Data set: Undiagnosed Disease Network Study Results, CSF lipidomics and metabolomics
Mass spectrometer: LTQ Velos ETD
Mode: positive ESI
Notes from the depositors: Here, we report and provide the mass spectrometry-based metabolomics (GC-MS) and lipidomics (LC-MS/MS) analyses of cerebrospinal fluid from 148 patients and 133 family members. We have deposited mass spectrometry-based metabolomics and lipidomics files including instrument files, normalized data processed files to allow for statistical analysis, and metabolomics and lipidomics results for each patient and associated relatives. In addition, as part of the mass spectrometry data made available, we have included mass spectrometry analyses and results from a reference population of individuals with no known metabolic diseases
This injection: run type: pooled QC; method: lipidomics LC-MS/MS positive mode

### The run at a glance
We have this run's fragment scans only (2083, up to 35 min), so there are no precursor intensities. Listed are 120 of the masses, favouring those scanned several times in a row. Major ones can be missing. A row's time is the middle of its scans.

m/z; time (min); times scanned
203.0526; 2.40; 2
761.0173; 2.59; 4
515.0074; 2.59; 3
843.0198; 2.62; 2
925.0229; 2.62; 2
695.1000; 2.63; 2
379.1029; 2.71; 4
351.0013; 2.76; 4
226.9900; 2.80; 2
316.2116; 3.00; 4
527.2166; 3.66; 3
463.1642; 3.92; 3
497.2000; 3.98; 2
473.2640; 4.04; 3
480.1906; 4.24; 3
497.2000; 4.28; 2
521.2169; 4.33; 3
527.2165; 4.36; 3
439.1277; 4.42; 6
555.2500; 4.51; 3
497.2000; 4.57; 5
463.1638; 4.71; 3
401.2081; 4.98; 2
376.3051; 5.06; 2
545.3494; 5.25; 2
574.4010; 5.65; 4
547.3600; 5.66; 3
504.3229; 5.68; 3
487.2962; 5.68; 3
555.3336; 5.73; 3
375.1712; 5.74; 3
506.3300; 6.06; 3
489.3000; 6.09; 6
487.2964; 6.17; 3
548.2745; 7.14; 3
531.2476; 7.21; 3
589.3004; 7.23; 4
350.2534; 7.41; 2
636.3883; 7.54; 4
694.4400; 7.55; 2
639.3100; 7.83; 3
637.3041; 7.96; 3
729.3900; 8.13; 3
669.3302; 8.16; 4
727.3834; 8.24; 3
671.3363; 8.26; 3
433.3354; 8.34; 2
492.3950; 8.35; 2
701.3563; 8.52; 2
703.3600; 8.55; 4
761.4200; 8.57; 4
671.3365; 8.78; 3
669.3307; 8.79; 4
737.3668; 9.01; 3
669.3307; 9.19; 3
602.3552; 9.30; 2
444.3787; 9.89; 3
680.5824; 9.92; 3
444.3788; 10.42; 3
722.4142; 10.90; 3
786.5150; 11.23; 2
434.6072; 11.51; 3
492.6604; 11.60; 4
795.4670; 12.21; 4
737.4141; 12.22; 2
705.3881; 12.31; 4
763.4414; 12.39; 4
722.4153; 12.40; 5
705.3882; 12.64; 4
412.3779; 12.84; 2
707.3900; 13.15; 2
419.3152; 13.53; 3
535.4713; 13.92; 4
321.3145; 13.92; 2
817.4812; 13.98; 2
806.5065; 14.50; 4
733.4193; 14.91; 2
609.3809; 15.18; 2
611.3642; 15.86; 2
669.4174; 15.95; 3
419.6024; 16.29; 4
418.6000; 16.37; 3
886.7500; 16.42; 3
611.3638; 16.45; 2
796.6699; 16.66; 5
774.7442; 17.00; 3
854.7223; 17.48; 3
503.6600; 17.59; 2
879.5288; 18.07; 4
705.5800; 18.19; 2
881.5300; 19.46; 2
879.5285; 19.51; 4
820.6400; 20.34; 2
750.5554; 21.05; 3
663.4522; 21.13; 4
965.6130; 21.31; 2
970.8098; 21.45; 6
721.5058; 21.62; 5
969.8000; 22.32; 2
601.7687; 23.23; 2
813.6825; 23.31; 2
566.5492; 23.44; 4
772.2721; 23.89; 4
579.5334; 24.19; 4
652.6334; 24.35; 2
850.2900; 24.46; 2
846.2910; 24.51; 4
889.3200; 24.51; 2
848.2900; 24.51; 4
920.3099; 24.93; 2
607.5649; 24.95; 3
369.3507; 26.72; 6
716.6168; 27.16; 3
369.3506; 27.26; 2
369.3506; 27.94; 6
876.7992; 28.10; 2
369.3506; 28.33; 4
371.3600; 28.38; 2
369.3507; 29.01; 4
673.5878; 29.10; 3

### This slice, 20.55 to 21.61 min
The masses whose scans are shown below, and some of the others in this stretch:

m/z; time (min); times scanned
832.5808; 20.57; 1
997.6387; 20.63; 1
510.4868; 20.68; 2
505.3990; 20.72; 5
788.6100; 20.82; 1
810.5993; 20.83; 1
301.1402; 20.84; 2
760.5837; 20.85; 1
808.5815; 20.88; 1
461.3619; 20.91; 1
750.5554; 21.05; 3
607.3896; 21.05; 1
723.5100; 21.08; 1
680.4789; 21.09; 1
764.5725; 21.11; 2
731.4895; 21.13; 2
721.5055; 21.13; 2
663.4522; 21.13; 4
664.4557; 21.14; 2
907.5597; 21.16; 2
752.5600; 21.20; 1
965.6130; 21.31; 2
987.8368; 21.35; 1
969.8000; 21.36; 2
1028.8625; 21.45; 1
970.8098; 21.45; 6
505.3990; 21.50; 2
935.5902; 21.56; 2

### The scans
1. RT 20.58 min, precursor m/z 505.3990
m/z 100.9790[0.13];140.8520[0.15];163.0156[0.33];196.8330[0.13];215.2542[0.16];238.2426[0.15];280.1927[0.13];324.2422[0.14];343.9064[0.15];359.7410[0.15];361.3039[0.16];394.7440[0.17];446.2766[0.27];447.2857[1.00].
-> Best ion formula, uncertain: C30H53N2O4+. This scan alone may not settle the call.

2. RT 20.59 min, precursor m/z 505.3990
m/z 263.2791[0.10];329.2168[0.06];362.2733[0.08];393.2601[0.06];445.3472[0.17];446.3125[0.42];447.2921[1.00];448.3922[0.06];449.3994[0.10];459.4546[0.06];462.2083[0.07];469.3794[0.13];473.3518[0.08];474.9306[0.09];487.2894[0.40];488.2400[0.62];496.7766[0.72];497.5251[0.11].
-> Best ion formula, uncertain: C30H53N2O4+. This scan alone may not settle the call. Some main peaks are unassigned, so the spectrum may be mixed.

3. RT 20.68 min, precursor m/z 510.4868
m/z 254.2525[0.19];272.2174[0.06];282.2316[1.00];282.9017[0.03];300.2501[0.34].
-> Best ion formula, uncertain: C32H64NO3+. This scan alone may not settle the call. Some main peaks are unassigned, so the spectrum may be mixed.

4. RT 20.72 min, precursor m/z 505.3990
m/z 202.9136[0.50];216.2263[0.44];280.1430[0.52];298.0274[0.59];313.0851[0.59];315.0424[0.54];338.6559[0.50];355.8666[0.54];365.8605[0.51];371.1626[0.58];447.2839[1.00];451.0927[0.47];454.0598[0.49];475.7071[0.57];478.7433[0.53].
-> Best ion formula, uncertain: C30H53N2O4+. This scan alone may not settle the call. Some main peaks are unassigned, so the spectrum may be mixed.

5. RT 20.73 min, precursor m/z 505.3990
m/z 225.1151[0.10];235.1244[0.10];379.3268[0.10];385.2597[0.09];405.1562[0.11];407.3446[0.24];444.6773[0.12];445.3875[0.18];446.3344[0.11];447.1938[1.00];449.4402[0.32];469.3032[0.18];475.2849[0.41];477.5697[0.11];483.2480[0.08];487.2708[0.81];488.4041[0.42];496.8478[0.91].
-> Best ion formula, uncertain: C30H53N2O4+. This scan alone may not settle the call. Some main peaks are unassigned, so the spectrum may be mixed.

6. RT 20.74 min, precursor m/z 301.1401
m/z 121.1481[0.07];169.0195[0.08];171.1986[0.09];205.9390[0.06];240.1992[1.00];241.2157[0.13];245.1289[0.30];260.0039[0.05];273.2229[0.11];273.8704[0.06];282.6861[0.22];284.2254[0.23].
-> Best ion formula, uncertain: C16H22NaO4+. This scan alone may not settle the call.

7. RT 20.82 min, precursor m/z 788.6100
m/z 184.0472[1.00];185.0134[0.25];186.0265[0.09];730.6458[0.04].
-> Best ion formula, uncertain: C44H87NO8P+. This scan alone may not settle the call. Some main peaks are unassigned, so the spectrum may be mixed.

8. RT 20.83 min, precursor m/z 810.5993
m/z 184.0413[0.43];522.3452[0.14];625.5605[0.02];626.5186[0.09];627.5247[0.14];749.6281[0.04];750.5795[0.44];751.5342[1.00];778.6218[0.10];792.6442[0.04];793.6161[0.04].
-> Likely formula C46H84NO8P ([M+H]+, ion C46H85NO8P+).
Peak formulas, by exact mass: 751.5342 C43H76O8P+ (loss of C3H9N); 750.5795 C44H81NO6P+ (loss of C2H4O2); 184.0413 C11H6NO2+

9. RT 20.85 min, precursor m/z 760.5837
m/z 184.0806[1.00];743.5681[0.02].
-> Best ion formula, uncertain: C42H83NO8P+.

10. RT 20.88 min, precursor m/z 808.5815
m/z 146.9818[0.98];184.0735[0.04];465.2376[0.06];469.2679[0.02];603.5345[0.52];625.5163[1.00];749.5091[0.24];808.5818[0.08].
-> Likely formula C44H84NO8P ([M+Na]+, ion C44H84NNaO8P+).
Peak formulas, by exact mass: 808.5818 precursor; 749.5091 C41H75NaO8P+ (loss of C3H9N); 465.2376 C23H39NaO6P+; 146.9818 C2H5NaO4P+

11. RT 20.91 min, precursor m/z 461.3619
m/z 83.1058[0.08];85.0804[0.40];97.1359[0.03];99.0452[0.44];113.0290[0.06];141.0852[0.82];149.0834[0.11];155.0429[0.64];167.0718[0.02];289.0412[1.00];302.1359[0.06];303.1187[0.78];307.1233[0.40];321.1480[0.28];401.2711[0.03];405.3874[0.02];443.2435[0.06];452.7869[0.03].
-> Composition C29H49O4+; not identified further. This scan alone may not settle the call. Some main peaks are unassigned, so the spectrum may be mixed.

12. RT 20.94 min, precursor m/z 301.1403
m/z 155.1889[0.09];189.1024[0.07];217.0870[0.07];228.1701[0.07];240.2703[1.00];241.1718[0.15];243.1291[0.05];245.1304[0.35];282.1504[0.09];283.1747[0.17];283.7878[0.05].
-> Best ion formula, uncertain: C16H22NaO4+. This scan alone may not settle the call.

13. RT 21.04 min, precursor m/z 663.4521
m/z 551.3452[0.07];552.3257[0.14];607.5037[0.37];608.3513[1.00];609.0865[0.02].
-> Best ion formula, uncertain: C42H64O4P+. This scan alone may not settle the call. Some main peaks are unassigned, so the spectrum may be mixed.

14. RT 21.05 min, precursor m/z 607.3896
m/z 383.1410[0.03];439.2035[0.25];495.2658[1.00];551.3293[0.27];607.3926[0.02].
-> Likely formula C38H55O4P ([M+H]+, ion C38H56O4P+).
Peak formulas, by exact mass: 607.3926 precursor; 551.3293 C34H48O4P+ (loss of C4H8); 495.2658 C30H40O4P+; 439.2035 C26H32O4P+
Ranked candidates for C38H55O4P [M+H]+: CC(C)(C)c1ccc(OP(=O)(Oc2ccc(C(C)(C)C)cc2C(C)(C)C)Oc2ccc(C(C)(C)C)cc2C(C)(C)C)cc1 (in silico): 0.16; (2-tert-butylphenyl) bis(2,4-ditert-butylphenyl) phosphate, CC(C)(C)c1ccc(OP(=O)(Oc2ccccc2C(C)(C)C)Oc2ccc(C(C)(C)C)cc2C(C)(C)C)c(C(C)(C)C)c1: 0.04; other: 0.80

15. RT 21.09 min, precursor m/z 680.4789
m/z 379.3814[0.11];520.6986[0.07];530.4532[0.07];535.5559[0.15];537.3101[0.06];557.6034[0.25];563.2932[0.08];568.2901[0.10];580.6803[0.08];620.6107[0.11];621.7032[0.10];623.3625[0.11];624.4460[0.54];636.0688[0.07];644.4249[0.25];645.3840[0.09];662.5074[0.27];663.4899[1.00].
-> Best ion formula, uncertain: C42H67NO4P+. This ion alone may not settle the call. Some main peaks are unassigned, so the spectrum may be mixed.

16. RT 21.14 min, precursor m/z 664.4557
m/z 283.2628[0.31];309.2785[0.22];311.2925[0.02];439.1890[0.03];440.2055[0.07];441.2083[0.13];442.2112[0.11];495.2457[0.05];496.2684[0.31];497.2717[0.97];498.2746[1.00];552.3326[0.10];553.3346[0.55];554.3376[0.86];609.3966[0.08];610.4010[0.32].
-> Best ion formula, uncertain: C42H64O4P+. What was isolated is the M+1 isotope of that ion.

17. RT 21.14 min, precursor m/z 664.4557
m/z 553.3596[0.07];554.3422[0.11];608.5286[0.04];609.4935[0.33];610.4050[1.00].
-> Best ion formula, uncertain: C42H64O4P+. What was isolated is the M+1 isotope of that ion.

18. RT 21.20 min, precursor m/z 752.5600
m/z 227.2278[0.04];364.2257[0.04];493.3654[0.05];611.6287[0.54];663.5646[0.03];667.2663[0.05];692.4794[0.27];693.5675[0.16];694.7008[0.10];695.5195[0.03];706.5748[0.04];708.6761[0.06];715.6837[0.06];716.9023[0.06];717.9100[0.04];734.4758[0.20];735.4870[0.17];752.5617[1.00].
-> Best ion formula, uncertain: C43H79NO7P+. This scan alone may not settle the call.

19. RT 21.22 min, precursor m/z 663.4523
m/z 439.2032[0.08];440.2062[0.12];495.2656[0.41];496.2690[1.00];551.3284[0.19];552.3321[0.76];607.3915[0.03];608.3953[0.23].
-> [M+H]+ of C42H63O4P, probably Tris(2,4-di-tert-butylphenyl)phosphate, CC(C)(C)c1ccc(OP(=O)(Oc2ccc(C(C)(C)C)cc2C(C)(C)C)Oc2ccc(C(C)(C)C)cc2C(C)(C)C)c(C(C)(C)C)c1.
Peak formulas, by exact mass: 551.3284 C34H48O4P+; 495.2656 C30H40O4P+; 439.2032 C26H32O4P+
Ranked candidates for C42H63O4P [M+H]+: Tris(2,4-di-tert-butylphenyl)phosphate, CC(C)(C)c1ccc(OP(=O)(Oc2ccc(C(C)(C)C)cc2C(C)(C)C)Oc2ccc(C(C)(C)C)cc2C(C)(C)C)c(C(C)(C)C)c1: 0.81; other: 0.19

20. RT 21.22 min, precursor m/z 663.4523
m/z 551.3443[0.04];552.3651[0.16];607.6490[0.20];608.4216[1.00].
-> Composition C42H64O4P+; not identified further. This scan alone may not settle the call.

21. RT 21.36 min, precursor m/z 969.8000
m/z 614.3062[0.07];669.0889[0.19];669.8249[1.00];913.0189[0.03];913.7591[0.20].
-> Best ion formula, uncertain: C56H110N2O8P+.

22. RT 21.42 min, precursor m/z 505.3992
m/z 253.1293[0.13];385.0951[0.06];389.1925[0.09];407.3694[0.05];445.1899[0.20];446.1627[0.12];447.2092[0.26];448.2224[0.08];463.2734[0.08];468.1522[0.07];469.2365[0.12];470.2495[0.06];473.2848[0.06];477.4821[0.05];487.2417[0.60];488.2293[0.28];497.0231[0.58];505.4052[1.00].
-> Best ion formula, uncertain: C30H53N2O4+. This scan alone may not settle the call. Some main peaks are unassigned, so the spectrum may be mixed.

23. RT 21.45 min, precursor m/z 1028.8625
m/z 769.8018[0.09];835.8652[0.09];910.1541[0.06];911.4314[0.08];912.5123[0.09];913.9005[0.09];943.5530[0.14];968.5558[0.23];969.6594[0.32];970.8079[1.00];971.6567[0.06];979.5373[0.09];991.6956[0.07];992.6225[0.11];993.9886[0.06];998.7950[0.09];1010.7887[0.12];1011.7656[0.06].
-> Best ion formula, uncertain: C67H114NO6+.

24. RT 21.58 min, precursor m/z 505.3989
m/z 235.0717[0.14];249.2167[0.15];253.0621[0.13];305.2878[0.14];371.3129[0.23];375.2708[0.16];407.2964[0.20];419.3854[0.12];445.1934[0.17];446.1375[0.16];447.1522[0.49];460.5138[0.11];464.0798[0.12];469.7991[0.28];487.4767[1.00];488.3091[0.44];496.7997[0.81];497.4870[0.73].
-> Best ion formula, uncertain: C30H53N2O4+. This scan alone may not settle the call. Some main peaks are unassigned, so the spectrum may be mixed.

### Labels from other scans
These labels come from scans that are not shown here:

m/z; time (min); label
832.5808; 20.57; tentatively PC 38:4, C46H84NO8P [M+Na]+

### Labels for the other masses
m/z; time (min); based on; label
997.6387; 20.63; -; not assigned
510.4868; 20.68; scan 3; tentatively C32H64NO3+ (the spectrum may be mixed)
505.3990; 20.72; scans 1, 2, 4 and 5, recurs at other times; tentatively C30H53N2O4+ (perhaps background, or a peak's tail)
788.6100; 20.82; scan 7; tentatively C44H87NO8P+ (the spectrum may be mixed)
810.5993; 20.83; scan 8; probably C46H84NO8P [M+H]+
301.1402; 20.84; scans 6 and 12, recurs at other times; tentatively C16H22NaO4+ (perhaps background, or a peak's tail)
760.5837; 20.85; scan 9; tentatively C42H83NO8P+
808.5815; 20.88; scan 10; probably C44H84NO8P [M+Na]+
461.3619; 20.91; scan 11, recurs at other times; probably C29H49O4+ (the spectrum may be mixed) (perhaps background, or a peak's tail)
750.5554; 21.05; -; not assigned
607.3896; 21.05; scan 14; probably C38H55O4P [M+H]+
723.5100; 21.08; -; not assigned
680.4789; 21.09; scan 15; tentatively C42H67NO4P+ (the spectrum may be mixed)
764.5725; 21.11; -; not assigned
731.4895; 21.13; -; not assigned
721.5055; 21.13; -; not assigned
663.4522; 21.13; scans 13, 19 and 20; likely Tris(2,4-di-tert-butylphenyl)phosphate, C42H63O4P [M+H]+, usually a lab contaminant
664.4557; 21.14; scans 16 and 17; perhaps an isotope peak of C42H64O4P+
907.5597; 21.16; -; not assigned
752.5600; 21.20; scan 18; tentatively C43H79NO7P+
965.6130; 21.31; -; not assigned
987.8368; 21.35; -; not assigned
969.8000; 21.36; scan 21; tentatively C56H110N2O8P+
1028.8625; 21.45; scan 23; tentatively C67H114NO6+
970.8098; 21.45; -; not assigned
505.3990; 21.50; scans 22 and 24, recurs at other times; tentatively C30H53N2O4+ (the spectrum may be mixed) (perhaps background, or a peak's tail)
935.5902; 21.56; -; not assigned